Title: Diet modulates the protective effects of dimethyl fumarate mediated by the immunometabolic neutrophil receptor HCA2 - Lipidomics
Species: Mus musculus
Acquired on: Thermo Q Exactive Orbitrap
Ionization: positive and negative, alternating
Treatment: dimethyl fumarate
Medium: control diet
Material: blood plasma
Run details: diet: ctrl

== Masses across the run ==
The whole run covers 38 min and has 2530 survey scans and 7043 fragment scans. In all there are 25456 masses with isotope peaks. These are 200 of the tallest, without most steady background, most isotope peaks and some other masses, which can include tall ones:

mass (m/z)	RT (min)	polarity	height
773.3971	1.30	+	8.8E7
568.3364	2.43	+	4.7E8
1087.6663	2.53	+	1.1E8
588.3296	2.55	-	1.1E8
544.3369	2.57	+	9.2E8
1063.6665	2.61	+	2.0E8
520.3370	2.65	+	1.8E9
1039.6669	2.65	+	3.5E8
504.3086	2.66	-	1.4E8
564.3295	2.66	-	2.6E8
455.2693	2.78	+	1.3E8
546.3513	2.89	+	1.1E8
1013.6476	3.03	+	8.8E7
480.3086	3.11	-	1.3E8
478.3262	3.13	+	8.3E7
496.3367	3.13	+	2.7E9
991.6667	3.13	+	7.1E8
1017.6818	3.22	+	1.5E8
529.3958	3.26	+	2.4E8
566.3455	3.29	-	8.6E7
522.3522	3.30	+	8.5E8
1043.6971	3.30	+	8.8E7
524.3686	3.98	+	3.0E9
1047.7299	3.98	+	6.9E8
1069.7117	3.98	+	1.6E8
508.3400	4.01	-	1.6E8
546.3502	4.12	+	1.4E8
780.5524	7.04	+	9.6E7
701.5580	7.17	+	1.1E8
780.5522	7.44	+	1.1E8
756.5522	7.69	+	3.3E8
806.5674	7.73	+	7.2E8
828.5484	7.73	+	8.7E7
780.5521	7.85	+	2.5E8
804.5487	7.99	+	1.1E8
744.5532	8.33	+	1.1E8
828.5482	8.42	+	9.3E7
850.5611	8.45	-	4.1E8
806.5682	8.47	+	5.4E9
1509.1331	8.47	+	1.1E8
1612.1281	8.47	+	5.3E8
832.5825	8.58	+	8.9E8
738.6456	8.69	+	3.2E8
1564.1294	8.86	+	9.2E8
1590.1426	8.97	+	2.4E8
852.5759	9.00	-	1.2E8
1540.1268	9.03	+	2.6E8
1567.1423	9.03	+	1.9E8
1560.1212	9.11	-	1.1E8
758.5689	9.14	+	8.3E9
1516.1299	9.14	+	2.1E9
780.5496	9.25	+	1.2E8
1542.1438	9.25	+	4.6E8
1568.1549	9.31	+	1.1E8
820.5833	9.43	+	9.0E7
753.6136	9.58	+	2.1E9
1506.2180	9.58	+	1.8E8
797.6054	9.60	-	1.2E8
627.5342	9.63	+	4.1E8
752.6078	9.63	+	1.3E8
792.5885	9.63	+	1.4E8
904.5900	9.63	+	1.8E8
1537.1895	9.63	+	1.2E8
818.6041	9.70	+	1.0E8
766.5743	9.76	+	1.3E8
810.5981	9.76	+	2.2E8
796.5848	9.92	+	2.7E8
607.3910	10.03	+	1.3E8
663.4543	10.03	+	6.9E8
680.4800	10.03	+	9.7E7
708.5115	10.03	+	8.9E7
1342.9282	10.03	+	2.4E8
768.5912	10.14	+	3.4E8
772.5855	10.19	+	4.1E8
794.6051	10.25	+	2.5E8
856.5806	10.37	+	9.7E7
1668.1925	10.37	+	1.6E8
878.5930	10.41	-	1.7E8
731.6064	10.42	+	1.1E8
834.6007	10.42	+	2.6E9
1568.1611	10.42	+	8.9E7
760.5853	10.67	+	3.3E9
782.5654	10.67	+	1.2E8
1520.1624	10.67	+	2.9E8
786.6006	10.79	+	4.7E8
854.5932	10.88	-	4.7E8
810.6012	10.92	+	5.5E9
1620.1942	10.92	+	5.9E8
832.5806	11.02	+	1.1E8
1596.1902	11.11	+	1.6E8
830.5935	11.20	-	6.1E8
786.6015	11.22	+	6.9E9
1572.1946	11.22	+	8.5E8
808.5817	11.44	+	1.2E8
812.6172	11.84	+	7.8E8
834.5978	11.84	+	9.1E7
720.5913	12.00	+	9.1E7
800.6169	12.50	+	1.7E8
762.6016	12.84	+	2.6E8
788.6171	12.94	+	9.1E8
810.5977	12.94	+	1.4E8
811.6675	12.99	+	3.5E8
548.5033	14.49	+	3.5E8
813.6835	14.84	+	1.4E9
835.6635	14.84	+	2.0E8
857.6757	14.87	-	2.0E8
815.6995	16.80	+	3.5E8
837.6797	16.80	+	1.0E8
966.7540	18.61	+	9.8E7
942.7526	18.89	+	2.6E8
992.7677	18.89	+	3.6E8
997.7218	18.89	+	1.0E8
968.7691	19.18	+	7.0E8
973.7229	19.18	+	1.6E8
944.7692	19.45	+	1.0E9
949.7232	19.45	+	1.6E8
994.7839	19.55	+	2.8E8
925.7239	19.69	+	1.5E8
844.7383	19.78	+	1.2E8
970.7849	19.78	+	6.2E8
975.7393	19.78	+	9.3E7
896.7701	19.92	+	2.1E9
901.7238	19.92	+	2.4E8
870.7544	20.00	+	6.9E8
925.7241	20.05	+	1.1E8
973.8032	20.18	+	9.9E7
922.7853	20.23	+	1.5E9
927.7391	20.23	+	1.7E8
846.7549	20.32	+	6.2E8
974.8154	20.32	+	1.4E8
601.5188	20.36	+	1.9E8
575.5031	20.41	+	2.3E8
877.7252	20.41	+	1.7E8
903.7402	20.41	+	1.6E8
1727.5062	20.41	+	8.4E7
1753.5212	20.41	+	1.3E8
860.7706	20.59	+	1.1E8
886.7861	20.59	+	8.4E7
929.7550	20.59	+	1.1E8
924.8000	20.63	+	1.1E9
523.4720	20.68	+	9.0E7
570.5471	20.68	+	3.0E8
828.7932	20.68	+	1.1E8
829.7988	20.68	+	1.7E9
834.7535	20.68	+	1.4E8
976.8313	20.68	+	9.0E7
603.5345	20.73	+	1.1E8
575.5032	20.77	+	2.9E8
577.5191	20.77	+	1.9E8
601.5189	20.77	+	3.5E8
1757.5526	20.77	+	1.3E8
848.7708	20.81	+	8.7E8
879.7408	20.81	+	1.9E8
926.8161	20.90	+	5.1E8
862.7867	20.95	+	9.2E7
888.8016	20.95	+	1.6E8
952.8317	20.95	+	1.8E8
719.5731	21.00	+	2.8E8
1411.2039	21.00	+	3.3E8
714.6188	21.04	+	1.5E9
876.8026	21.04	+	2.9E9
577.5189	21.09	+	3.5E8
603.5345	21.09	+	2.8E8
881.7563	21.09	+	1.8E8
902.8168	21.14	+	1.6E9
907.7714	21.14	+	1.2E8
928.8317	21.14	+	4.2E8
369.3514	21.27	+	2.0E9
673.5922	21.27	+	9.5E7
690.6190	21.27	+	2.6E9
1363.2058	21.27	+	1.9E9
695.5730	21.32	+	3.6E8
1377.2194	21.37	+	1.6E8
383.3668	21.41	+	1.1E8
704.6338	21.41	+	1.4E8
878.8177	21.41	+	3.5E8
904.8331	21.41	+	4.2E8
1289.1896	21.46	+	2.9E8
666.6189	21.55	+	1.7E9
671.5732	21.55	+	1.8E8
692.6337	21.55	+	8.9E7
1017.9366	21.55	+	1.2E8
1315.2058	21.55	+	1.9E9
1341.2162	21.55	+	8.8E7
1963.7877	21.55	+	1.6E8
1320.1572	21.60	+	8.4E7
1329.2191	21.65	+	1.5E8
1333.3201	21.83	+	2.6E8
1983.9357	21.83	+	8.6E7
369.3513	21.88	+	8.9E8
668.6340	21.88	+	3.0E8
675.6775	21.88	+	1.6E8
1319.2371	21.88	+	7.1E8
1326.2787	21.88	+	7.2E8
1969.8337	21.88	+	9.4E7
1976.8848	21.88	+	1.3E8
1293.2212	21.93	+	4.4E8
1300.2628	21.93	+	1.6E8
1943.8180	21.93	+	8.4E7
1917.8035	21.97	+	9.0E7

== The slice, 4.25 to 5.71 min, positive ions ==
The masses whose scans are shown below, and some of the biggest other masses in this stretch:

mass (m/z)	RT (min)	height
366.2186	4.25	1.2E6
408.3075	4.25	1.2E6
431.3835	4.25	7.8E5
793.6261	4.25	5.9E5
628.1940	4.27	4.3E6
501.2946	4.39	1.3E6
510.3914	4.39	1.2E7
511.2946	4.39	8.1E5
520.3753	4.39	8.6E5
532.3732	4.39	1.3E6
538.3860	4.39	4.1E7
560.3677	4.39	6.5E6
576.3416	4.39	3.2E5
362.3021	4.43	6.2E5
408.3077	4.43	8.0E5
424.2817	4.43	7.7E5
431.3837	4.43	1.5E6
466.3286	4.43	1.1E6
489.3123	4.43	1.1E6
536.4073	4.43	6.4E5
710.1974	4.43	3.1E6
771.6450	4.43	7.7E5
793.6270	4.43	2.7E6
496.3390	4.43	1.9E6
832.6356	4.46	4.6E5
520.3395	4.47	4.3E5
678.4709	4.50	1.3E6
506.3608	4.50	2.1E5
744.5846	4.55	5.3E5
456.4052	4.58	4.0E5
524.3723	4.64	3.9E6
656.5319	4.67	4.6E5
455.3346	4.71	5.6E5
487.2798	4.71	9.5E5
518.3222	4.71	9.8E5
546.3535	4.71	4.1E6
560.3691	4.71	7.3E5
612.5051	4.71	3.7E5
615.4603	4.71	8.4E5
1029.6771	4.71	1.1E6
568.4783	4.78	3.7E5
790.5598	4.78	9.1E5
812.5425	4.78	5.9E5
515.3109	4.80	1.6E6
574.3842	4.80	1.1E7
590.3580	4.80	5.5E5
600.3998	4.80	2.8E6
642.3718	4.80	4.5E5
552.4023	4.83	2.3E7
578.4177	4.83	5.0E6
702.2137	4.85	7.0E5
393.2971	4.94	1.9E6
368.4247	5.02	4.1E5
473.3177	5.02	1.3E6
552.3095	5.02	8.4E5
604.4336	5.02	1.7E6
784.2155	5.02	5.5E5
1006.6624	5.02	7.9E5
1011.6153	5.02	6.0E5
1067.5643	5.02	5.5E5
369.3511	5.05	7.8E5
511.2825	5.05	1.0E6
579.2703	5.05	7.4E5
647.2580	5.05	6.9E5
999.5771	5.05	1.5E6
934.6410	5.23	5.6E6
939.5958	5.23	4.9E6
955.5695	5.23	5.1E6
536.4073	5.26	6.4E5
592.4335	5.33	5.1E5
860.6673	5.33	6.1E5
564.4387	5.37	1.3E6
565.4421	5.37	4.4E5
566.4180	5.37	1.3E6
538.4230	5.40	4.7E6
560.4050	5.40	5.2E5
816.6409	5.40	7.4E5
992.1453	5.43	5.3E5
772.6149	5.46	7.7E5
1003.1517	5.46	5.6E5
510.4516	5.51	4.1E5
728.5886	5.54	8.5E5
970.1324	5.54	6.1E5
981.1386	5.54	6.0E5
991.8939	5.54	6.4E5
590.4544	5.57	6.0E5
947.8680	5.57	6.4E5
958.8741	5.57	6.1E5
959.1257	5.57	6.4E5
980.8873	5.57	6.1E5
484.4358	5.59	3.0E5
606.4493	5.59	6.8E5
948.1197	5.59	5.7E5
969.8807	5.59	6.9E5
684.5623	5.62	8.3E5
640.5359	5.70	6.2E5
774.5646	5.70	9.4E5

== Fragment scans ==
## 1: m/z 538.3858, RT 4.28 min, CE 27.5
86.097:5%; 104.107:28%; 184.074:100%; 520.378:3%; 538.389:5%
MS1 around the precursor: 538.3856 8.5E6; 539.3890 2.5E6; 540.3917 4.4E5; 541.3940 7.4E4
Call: Fragments are those of a lysophosphatidylcholine. Mass fits LPC 19:0, C27H56NO7P, as [M+H]+.
Peak formulas, by exact mass: 86.097: C5H12N+ | 104.107: C5H14NO+ | 184.074: C5H15NO4P+ | 538.389: C27H57NO7P+ (precursor)

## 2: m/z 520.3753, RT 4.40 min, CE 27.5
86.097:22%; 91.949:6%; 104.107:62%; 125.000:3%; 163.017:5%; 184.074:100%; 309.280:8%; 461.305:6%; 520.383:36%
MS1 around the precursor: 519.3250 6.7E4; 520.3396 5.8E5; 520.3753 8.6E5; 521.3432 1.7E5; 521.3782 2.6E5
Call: Comes out with scan 1, and the two masses fit one molecule, C27H56NO7P, as [M+H]+ there and [M+H-H2O]+ here. So this ion is probably C27H55NO6P+.
Peak formulas, by exact mass: 86.097: C5H12N+ | 104.107: C5H14NO+ | 163.017: C5H8O4P+ | 184.074: C5H15NO4P+ | 309.280: C20H37O2+ | 461.305: C24H46O6P+ loss of C3H9N | 520.383: C27H55NO6P+ (precursor)

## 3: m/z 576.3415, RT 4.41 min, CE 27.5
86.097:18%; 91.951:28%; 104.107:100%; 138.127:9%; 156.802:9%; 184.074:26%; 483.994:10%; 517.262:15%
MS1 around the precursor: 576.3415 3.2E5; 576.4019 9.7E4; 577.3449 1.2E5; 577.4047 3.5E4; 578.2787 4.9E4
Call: Elutes with scan 1, and the two masses fit one molecule, C27H56NO7P, as [M+H]+ there and [M+K]+ here. So this ion is probably C27H56KNO7P+.
Peak formulas, by exact mass: 86.097: C5H12N+ | 104.107: C5H14NO+

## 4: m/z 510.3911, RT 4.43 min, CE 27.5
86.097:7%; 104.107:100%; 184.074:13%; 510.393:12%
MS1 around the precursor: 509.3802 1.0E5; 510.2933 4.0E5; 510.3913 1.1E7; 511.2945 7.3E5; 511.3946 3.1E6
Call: LPC O-18:0, C26H56NO6P, [M+H]+ (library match). Branching and the place of the chain on the backbone are not determined. Belongs to ether lysophosphatidylcholine.
Peak formulas, by exact mass: 86.097: C5H12N+ | 104.107: C5H14NO+ | 184.074: C5H15NO4P+ | 510.393: C26H57NO6P+ (precursor)

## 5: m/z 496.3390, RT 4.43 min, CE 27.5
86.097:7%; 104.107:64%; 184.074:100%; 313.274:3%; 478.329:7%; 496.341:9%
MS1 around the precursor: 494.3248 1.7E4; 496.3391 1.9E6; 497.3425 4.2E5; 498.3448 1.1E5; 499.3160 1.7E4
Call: LPC 16:0, C24H50NO7P, [M+H]+; lysophosphatidylcholine by its class-specific fragments. The spectrum gives chain length, not branching or attachment site.
Peak formulas, by exact mass: 86.097: C5H12N+ | 104.107: C5H14NO+ | 184.074: C5H15NO4P+ | 478.329: C24H49NO6P+ loss of H2O | 496.341: C24H51NO7P+ (precursor)

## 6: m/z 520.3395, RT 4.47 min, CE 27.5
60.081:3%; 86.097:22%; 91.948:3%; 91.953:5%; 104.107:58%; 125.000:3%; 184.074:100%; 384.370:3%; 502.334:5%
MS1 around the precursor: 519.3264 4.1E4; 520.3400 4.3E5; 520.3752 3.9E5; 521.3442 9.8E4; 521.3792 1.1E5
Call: C26H50NO7P, seen as [M+H]+: LPC 18:2. Double-bond position and branching are not determined. Class: lysophosphatidylcholine.
Peak formulas, by exact mass: 60.081: C3H10N+ | 86.097: C5H12N+ | 104.107: C5H14NO+ | 184.074: C5H15NO4P+ | 502.334: C26H49NO6P+ loss of H2O

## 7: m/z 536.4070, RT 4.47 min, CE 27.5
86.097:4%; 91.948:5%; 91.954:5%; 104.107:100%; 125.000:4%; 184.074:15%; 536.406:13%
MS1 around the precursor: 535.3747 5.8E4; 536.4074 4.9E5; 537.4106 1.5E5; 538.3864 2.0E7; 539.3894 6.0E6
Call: Likely formula C28H58NO6P ([M+H]+, ion C28H59NO6P+). (p = 0.87). Likely class: Glycerophospholipids.
Peak formulas, by exact mass: 86.097: C5H12N+ | 104.107: C5H14NO+ | 184.074: C5H15NO4P+ | 536.406: C28H59NO6P+ (precursor)

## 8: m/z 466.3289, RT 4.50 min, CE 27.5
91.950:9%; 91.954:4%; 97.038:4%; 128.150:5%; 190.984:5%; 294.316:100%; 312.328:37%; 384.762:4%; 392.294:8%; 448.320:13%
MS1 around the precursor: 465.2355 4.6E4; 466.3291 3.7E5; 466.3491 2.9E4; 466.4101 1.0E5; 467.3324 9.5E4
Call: Likely formula C23H48NO6P ([M+H]+, ion C23H49NO6P+). (p = 0.95). Likely class: Glycerophospholipids.
Peak formulas, by exact mass: 294.316: C20H40N+ | 312.328: C20H42NO+ | 392.294: C20H43NO4P+ loss of C3H6O2 | 448.320: C23H47NO5P+ loss of H2O

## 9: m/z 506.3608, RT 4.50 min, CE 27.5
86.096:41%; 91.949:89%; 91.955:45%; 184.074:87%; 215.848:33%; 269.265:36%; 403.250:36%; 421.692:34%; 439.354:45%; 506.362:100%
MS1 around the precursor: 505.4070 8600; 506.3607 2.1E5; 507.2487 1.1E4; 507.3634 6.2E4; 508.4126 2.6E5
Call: Best ion formula, uncertain: C26H53NO6P+.

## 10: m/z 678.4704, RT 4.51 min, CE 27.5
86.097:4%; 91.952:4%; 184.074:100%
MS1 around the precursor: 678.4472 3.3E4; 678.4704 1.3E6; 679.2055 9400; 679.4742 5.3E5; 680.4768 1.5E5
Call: Ion formula C35H69NO9P+; adduct and structure open. (p = 0.97). Likely class: Glycerophospholipids.
Peak formulas, by exact mass: 184.074: C5H15NO4P+

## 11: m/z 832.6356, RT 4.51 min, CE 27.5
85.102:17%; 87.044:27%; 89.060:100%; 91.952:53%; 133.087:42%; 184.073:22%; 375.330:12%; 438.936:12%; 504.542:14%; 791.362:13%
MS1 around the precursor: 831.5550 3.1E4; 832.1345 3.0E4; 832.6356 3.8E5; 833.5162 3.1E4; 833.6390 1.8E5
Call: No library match. No formula scored well. Low-mass fragments fit 89.060 C4H9O2+, 87.044 C4H7O2+, 85.102 C6H13+.

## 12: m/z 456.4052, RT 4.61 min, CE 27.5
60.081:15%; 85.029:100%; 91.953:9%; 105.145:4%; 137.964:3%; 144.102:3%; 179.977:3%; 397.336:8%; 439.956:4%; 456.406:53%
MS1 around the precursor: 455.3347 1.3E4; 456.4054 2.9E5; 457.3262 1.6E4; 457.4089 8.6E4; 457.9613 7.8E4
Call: Level 3: CAR 20:0 | C27H53NO4 | [M+H]+. The spectrum gives chain length, not branching or attachment site.
Peak formulas, by exact mass: 60.081: C3H10N+ | 85.029: C4H5O2+ | 456.406: C27H54NO4+ (precursor)

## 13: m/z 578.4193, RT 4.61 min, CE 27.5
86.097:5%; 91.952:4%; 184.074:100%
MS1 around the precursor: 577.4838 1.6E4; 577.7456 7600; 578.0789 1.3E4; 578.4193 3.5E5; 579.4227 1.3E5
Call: Probably PC O-22:1, C30H60NO7P, as [M+H]+. (p = 0.86).
Peak formulas, by exact mass: 86.097: C5H12N+ | 184.074: C5H15NO4P+

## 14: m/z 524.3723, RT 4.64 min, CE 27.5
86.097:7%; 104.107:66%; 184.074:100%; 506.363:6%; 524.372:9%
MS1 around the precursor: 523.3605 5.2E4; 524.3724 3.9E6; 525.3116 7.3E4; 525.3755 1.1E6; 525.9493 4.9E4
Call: [M+H]+ of LPC 18:0, C26H54NO7P (rule-based lipid annotation). The spectrum gives chain length, not branching or attachment site.
Peak formulas, by exact mass: 86.097: C5H12N+ | 104.107: C5H14NO+ | 184.074: C5H15NO4P+ | 506.363: C26H53NO6P+ loss of H2O | 524.372: C26H55NO7P+ (precursor)

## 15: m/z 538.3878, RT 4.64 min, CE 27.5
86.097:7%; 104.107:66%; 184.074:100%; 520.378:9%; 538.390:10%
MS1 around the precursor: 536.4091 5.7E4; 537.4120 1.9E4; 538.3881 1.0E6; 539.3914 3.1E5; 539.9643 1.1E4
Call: LPC 19:0, C27H56NO7P, [M+H]+; lysophosphatidylcholine by its class-specific fragments.
Peak formulas, by exact mass: 86.097: C5H12N+ | 104.107: C5H14NO+ | 184.074: C5H15NO4P+ | 520.378: C27H55NO6P+ loss of H2O | 538.390: C27H57NO7P+ (precursor)

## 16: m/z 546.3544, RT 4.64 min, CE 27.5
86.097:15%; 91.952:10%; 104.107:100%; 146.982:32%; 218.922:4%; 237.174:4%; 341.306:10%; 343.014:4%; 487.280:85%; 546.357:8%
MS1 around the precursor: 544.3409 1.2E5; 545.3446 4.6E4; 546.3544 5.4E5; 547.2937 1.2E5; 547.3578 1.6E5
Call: Lipid LPC 18:0 (C26H54NO7P, [M+Na]+), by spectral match. Compound class: lysophosphatidylcholine.
Peak formulas, by exact mass: 86.097: C5H12N+ | 104.107: C5H14NO+ | 146.982: C2H5NaO4P+ | 341.306: C21H41O3+ | 487.280: C23H45NaO7P+ loss of C3H9N | 546.357: C26H54NNaO7P+ (precursor)

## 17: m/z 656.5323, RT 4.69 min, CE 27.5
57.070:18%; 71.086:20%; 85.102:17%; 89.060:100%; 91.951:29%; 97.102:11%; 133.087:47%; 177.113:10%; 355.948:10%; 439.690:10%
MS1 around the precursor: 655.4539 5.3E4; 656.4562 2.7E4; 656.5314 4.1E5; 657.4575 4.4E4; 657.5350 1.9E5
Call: Likely formula C34H70O10 ([M+NH4]+, ion C34H74NO10+). (p = 0.95). Likely class: Organooxygen compounds.
Ranked candidates for C34H70O10 [M+NH4]+: CCCCCCCCCCCCCCCCOCCOCCOCCOCCOCCOCCOCCOCCOCCO: 0.51 | something else: 0.49
Peak formulas, by exact mass: 57.070: C4H9+ | 71.086: C5H11+ | 85.102: C6H13+ | 97.102: C7H13+

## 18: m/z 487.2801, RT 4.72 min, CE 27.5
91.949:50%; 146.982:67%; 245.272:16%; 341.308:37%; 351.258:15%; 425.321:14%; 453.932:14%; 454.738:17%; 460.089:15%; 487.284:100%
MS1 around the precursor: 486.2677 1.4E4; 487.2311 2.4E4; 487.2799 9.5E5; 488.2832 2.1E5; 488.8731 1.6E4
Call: Elutes with scan 16, which has this ion among its fragments, so it may be a piece formed before the scan. Without that clue: Best ion formula, uncertain: C23H45NaO7P+. A better scan would help confirm this.

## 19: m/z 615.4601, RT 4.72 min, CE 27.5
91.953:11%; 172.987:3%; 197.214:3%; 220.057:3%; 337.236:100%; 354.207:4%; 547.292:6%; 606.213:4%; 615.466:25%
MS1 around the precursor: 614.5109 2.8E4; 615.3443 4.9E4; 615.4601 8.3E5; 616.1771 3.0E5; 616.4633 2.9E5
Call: Best ion formula, uncertain: C36H64NaO6+. A better scan would help confirm this. (p = 0.77).
Peak formulas, by exact mass: 337.236: C18H34NaO4+ | 615.466: C36H64NaO6+ (precursor)

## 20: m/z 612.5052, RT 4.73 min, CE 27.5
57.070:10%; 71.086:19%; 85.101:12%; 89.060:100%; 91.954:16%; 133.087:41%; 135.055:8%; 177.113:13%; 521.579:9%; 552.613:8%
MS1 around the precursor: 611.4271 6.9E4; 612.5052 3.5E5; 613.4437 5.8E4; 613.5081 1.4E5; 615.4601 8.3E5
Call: [M+NH4]+ of C32H66O9; a weak lead is CCCCCCCCCCCCCCCCOCCOCCOCCOCCOCCOCCOCCOCCO or something close to it. (p = 0.67). Likely class: Organooxygen compounds.
Peak formulas, by exact mass: 57.070: C4H9+ | 71.086: C5H11+ | 85.101: C6H13+

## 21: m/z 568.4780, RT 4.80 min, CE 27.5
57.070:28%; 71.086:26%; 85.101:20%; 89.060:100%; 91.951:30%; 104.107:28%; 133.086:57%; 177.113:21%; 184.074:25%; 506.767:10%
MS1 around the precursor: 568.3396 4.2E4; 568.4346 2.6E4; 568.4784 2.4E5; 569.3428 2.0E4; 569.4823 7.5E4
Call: Ion formula C30H66NO8+; adduct and structure open. (p = 1.00). Likely class: Organooxygen compounds.
Peak formulas, by exact mass: 57.070: C4H9+ | 71.086: C5H11+ | 85.101: C6H13+

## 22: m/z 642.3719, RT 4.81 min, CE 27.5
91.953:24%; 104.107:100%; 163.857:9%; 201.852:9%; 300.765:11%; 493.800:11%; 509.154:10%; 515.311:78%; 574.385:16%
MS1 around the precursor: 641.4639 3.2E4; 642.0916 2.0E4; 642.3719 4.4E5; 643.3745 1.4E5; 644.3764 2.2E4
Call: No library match. Ranked ion formulas (unconfirmed): C29H56NO14+ 0.15. Low-mass fragments fit 104.107 C5H14NO+.

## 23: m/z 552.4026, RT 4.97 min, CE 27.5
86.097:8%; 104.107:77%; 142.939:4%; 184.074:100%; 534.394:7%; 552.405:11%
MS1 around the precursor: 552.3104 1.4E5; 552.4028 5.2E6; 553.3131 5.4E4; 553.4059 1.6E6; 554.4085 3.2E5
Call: lysophosphatidylcholine; LPC 20:0; C28H58NO7P; [M+H]+.
Peak formulas, by exact mass: 86.097: C5H12N+ | 104.107: C5H14NO+ | 184.074: C5H15NO4P+ | 534.394: C28H57NO6P+ loss of H2O | 552.405: C28H59NO7P+ (precursor)

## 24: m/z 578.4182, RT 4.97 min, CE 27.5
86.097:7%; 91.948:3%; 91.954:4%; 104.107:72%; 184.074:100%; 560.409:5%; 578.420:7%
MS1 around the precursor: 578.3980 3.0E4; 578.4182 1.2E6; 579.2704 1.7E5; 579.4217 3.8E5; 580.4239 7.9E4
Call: [M+H]+ of LPC 22:1, C30H60NO7P (rule-based lipid annotation). The chain is known only by its carbons and double bonds.
Peak formulas, by exact mass: 86.097: C5H12N+ | 104.107: C5H14NO+ | 184.074: C5H15NO4P+ | 560.409: C30H59NO6P+ loss of H2O | 578.420: C30H61NO7P+ (precursor)

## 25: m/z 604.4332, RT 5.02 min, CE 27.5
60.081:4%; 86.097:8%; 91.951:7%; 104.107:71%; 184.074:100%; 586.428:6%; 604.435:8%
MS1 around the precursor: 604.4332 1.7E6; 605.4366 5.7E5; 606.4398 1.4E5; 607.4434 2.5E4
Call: [M+H]+ of LPC 24:2, C32H62NO7P (rule-based lipid annotation). Double-bond position and branching are not determined.
Peak formulas, by exact mass: 86.097: C5H12N+ | 104.107: C5H14NO+ | 184.074: C5H15NO4P+ | 586.428: C32H61NO6P+ loss of H2O | 604.435: C32H63NO7P+ (precursor)

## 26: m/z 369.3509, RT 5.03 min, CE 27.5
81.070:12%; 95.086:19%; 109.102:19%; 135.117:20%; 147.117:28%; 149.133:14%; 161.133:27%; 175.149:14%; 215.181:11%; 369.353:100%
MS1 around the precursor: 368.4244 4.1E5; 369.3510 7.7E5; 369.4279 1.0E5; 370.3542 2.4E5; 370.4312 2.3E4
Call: Ion formula C27H45+; adduct and structure open. (p = 1.00). Likely class: Steroids and steroid derivatives.
Peak formulas, by exact mass: 81.070: C6H9+ | 95.086: C7H11+ | 109.102: C8H13+ | 135.117: C10H15+ | 147.117: C11H15+ | 149.133: C11H17+ | 161.133: C12H17+ | 175.149: C13H19+ | 215.181: C16H23+ | 369.353: C27H45+ (precursor)

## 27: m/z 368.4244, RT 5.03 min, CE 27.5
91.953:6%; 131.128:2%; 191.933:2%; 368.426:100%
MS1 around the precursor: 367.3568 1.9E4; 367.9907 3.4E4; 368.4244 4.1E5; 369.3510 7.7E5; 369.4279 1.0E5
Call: Best ion formula, uncertain: C25H54N+.

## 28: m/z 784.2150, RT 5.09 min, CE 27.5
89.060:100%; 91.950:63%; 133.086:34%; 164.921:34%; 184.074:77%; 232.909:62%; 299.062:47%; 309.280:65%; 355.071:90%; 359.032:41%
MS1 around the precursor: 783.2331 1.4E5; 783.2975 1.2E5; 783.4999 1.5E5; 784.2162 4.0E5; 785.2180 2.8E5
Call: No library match. No formula scored well. Low-mass fragments fit 89.060 C4H9O2+.

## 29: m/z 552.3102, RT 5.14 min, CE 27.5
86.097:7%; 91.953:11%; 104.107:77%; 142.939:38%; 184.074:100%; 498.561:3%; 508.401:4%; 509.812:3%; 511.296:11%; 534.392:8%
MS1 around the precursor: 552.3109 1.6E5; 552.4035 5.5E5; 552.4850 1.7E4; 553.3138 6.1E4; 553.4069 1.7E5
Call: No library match. No formula scored well. Low-mass fragments fit 104.107 C5H14NO+, 86.097 C5H12N+. The spectrum may be mixed.

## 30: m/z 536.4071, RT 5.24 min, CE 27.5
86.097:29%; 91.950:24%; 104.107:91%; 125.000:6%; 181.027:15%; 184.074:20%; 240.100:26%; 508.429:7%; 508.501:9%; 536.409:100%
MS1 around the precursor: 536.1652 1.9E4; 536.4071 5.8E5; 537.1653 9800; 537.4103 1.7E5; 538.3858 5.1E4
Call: Likely formula C28H58NO6P ([M+H]+, ion C28H59NO6P+). (p = 0.92). Likely class: Glycerophospholipids.
Peak formulas, by exact mass: 86.097: C5H12N+ | 104.107: C5H14NO+ | 125.000: C2H6O4P+ | 181.027: C5H10O5P+ | 184.074: C5H15NO4P+ | 240.100: C8H19NO5P+ | 536.409: C28H59NO6P+ (precursor)

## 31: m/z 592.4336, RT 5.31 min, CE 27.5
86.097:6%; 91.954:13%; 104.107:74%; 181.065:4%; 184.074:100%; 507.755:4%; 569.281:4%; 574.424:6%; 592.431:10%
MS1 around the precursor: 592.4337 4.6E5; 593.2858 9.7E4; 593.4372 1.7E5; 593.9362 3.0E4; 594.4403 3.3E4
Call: lysophosphatidylcholine; LPC 23:1; C31H62NO7P; [M+H]+. The chain is known only by its carbons and double bonds.
Peak formulas, by exact mass: 86.097: C5H12N+ | 104.107: C5H14NO+ | 181.065: C13H9O+ | 184.074: C5H15NO4P+ | 574.424: C31H61NO6P+ loss of H2O | 592.431: C31H63NO7P+ (precursor)

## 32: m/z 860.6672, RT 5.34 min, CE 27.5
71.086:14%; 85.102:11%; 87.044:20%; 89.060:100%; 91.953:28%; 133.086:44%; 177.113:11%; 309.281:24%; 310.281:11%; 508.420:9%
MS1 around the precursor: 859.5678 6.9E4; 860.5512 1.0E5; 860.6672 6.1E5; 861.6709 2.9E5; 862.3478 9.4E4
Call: Likely formula C44H90O14 ([M+NH4]+, ion C44H94NO14+). A better scan would help confirm this. (p = 0.72).
Ranked candidates for C44H90O14 [M+NH4]+: CCCCCCCCCCCCCCCCCCOCCOCCOCCOCCOCCOCCOCCOCCOCCOCCOCCOCCOCCO: 0.33 | something else: 0.67
Peak formulas, by exact mass: 71.086: C5H11+ | 85.102: C6H13+ | 87.044: C4H7O2+ | 89.060: C4H9O2+ | 133.086: C6H13O3+ | 177.113: C8H17O4+ | 309.281: C20H37O2+ | 508.420: C27H58NO7+

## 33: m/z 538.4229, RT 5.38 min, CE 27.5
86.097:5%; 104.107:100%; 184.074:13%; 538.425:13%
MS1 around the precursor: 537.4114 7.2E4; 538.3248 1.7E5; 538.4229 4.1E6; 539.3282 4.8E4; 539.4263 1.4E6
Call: Likely formula C28H60NO6P ([M+H]+, ion C28H61NO6P+). (p = 0.87). Likely class: Glycerophospholipids.
Peak formulas, by exact mass: 86.097: C5H12N+ | 104.107: C5H14NO+ | 184.074: C5H15NO4P+ | 538.425: C28H61NO6P+ (precursor)

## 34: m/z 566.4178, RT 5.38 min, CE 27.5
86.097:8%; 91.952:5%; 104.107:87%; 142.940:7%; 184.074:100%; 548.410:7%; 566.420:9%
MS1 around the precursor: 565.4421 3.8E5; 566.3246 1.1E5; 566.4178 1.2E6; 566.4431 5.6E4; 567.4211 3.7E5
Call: Fragments are those of a lysophosphatidylcholine. Mass fits LPC 21:0, C29H60NO7P, as [M+H]+.
Peak formulas, by exact mass: 86.097: C5H12N+ | 104.107: C5H14NO+ | 184.074: C5H15NO4P+ | 548.410: C29H59NO6P+ loss of H2O | 566.420: C29H61NO7P+ (precursor)

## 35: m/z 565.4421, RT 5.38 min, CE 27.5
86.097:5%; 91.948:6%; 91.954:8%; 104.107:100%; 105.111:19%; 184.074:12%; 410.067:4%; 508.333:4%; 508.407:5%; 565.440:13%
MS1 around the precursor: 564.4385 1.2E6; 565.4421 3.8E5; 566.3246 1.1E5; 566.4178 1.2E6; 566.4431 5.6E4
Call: Probably LPC O-22:1, C30H62NO6P, as [M+H]+. The selected precursor is its M+1 isotope peak. (p = 0.83)

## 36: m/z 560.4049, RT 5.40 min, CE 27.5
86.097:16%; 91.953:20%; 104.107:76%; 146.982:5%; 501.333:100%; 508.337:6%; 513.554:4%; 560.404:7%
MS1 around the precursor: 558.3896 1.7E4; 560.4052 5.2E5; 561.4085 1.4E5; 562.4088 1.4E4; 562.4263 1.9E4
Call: Elutes with scan 33, and the two masses fit one molecule, C28H60NO6P, as [M+H]+ there and [M+Na]+ here. Probably LPC O-20:0, C28H60NO6P, as [M+Na]+. (p = 0.77).
Peak formulas, by exact mass: 86.097: C5H12N+ | 104.107: C5H14NO+ | 146.982: C2H5NaO4P+ | 501.333: C25H51NaO6P+ loss of C3H9N | 560.404: C28H60NNaO6P+ (precursor)

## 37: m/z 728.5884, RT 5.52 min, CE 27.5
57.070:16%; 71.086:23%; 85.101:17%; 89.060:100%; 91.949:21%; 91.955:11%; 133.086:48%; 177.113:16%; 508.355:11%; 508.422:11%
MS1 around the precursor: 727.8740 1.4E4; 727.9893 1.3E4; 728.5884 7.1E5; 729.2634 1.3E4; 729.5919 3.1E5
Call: [M+NH4]+ of C38H78O11; a weak lead is CCCCCCCCCCCCCCCCCCOCCOCCOCCOCCOCCOCCOCCOCCOCCOCCO or something close to it. (p = 0.66). Likely class: Organooxygen compounds.
Peak formulas, by exact mass: 57.070: C4H9+ | 71.086: C5H11+ | 85.101: C6H13+ | 508.422: C27H58NO7+

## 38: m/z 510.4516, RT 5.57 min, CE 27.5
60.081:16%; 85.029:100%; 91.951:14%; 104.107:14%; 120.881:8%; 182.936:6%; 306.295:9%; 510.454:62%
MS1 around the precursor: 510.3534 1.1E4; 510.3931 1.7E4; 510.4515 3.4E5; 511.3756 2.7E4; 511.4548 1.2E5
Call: Ion formula C31H60NO4+; adduct and structure open. (p = 0.98). Likely class: Fatty Acyls.
Peak formulas, by exact mass: 60.081: C3H10N+ | 85.029: C4H5O2+ | 104.107: C5H14NO+ | 510.454: C31H60NO4+ (precursor)

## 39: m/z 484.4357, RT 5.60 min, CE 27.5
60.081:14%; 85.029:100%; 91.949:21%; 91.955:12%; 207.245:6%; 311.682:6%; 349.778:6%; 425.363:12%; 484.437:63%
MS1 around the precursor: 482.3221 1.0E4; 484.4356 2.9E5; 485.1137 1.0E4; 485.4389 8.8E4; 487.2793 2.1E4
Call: acylcarnitine; CAR 22:0; C29H57NO4; [M+H]+.
Peak formulas, by exact mass: 60.081: C3H10N+ | 85.029: C4H5O2+ | 425.363: C26H49O4+ loss of C3H9N | 484.437: C29H58NO4+ (precursor)

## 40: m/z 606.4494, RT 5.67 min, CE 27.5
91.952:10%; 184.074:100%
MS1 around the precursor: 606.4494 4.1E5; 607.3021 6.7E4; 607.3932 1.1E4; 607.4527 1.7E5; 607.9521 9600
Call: Likely formula C32H64NO7P ([M+H]+, ion C32H65NO7P+). (p = 0.96). Likely class: Glycerophospholipids.
Peak formulas, by exact mass: 184.074: C5H15NO4P+

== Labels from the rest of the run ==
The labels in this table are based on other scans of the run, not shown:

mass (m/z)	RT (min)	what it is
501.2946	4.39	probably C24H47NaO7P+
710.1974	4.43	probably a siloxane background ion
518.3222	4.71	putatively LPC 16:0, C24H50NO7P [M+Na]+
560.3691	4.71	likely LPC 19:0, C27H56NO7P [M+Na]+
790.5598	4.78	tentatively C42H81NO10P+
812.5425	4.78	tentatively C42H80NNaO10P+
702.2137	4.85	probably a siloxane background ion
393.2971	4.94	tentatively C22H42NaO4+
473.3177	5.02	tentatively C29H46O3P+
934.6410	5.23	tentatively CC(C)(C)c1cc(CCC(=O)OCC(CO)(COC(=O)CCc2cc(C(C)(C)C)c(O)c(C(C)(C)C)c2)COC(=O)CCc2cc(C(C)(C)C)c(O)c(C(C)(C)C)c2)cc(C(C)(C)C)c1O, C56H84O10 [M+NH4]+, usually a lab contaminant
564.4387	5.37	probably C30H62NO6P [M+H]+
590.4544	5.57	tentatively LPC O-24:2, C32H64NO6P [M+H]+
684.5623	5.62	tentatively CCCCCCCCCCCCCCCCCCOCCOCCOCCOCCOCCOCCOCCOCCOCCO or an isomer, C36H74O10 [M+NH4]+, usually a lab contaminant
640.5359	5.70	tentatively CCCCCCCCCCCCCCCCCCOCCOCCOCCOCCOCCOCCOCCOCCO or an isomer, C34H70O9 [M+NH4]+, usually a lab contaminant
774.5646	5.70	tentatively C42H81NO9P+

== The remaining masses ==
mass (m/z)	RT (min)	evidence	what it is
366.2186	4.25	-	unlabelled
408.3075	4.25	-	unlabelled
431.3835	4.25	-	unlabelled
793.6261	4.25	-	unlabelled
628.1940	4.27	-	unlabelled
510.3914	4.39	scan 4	putatively LPC O-18:0, C26H56NO6P [M+H]+
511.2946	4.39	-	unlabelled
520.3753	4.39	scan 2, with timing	probably [M+H-H2O]+ of the molecule that gives 538.3860 (LPC 19:0)
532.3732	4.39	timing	probably [M+Na]+ of the molecule that gives 510.3914 (putatively LPC O-18:0)
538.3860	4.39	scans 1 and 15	LPC 19:0, C27H56NO7P [M+H]+
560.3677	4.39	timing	probably [M+Na]+ of the molecule that gives 538.3860 (LPC 19:0)
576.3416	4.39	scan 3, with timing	probably [M+K]+ of the molecule that gives 538.3860 (LPC 19:0)
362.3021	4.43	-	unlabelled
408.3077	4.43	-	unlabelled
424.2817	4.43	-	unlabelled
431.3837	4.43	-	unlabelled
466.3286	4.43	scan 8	probably C23H48NO6P [M+H]+
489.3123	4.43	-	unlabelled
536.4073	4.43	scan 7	probably C28H58NO6P [M+H]+
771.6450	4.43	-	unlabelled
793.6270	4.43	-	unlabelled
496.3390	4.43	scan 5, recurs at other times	LPC 16:0, C24H50NO7P [M+H]+ (perhaps background, or a peak's tail)
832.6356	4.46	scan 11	unlabelled
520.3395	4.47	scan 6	putatively LPC 18:2, C26H50NO7P [M+H]+
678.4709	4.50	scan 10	C35H69NO9P+
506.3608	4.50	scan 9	tentatively C26H53NO6P+
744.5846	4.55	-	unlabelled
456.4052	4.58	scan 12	CAR 20:0, C27H53NO4 [M+H]+
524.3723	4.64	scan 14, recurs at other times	LPC 18:0, C26H54NO7P [M+H]+ (perhaps background, or a peak's tail)
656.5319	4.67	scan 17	probably C34H70O10 [M+NH4]+
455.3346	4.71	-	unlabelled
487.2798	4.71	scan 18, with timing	C23H45NaO7P+, probably an in-source fragment of the molecule that gives 546.3535 (putatively LPC 18:0)
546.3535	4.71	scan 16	putatively LPC 18:0, C26H54NO7P [M+Na]+
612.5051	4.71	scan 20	tentatively CCCCCCCCCCCCCCCCOCCOCCOCCOCCOCCOCCOCCOCCO or an isomer, C32H66O9 [M+NH4]+, usually a lab contaminant
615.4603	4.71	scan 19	tentatively C36H64NaO6+
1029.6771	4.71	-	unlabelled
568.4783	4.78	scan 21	C30H66NO8+
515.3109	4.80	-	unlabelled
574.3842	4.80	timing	probably [M+Na]+ of the molecule that gives 552.4023 (LPC 20:0)
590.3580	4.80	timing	probably [M+K]+ of the molecule that gives 552.4023 (LPC 20:0)
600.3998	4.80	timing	probably [M+Na]+ of the molecule that gives 578.4177 (likely PC O-22:1)
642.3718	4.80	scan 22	unlabelled
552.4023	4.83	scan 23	LPC 20:0, C28H58NO7P [M+H]+
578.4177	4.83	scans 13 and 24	likely PC O-22:1, C30H60NO7P [M+H]+
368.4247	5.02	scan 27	tentatively C25H54N+
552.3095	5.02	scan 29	unlabelled
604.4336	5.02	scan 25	LPC 24:2, C32H62NO7P [M+H]+
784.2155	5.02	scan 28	unlabelled
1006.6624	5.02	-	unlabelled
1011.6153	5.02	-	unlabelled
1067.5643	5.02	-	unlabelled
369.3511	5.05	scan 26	C27H45+
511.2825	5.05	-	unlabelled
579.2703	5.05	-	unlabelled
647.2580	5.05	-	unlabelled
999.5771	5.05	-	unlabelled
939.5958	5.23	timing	probably [M+Na]+ of the molecule that gives 934.6410 (C56H84O10), usually a lab contaminant
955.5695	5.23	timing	probably [M+K]+ of the molecule that gives 934.6410 (C56H84O10), usually a lab contaminant
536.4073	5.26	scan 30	probably C28H58NO6P [M+H]+
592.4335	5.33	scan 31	LPC 23:1, C31H62NO7P [M+H]+
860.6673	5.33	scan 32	probably C44H90O14 [M+NH4]+
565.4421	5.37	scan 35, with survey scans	probably an isotope peak of 564.4387
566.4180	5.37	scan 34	LPC 21:0, C29H60NO7P [M+H]+
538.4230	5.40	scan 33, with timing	probably [M+H]+ of the molecule that gives 560.4050 (likely LPC O-20:0)
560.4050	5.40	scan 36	likely LPC O-20:0, C28H60NO6P [M+Na]+
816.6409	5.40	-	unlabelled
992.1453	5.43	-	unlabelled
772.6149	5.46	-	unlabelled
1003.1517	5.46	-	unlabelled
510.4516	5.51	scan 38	C31H60NO4+
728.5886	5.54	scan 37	tentatively CCCCCCCCCCCCCCCCCCOCCOCCOCCOCCOCCOCCOCCOCCOCCOCCO or an isomer, C38H78O11 [M+NH4]+, usually a lab contaminant
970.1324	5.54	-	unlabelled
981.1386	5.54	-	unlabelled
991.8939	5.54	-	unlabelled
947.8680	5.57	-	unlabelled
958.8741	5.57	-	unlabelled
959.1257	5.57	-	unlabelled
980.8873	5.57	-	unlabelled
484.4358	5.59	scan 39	CAR 22:0, C29H57NO4 [M+H]+
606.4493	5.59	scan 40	probably C32H64NO7P [M+H]+
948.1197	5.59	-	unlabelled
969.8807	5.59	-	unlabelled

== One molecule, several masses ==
- At 4.39 min, 4 masses probably come from one molecule, LPC 19:0 (C27H56NO7P): 538.3860 [M+H]+, 560.3677 [M+Na]+, 576.3416 [M+K]+ and 520.3753 [M+H-H2O]+.
- At 4.39 min, 2 masses probably come from one molecule, putatively LPC O-18:0 (C26H56NO6P): 510.3914 [M+H]+ and 532.3732 [M+Na]+.
- At 4.71 min, 2 masses probably come from one molecule, putatively LPC 18:0 (C26H54NO7P): 546.3535 [M+Na]+ and 487.2798 fragment.
- At 4.83 min, 3 masses probably come from one molecule, LPC 20:0 (C28H58NO7P): 552.4023 [M+H]+, 574.3842 [M+Na]+ and 590.3580 [M+K]+.
- At 4.83 min, 2 masses probably come from one molecule, likely PC O-22:1 (C30H60NO7P): 578.4177 [M+H]+ and 600.3998 [M+Na]+.
- At 5.23 min, 3 masses probably come from one molecule, tentatively CC(C)(C)c1cc(CCC(=O)OCC(CO)(COC(=O)CCc2cc(C(C)(C)C)c(O)c(C(C)(C)C)c2)COC(=O)CCc2cc(C(C)(C)C)c(O)c(C(C)(C)C)c2)cc(C(C)(C)C)c1O (C56H84O10), usually a lab contaminant: 934.6410 [M+NH4]+, 939.5958 [M+Na]+ and 955.5695 [M+K]+.
- At 5.40 min, 2 masses probably come from one molecule, likely LPC O-20:0 (C28H60NO6P): 560.4050 [M+Na]+ and 538.4230 [M+H]+.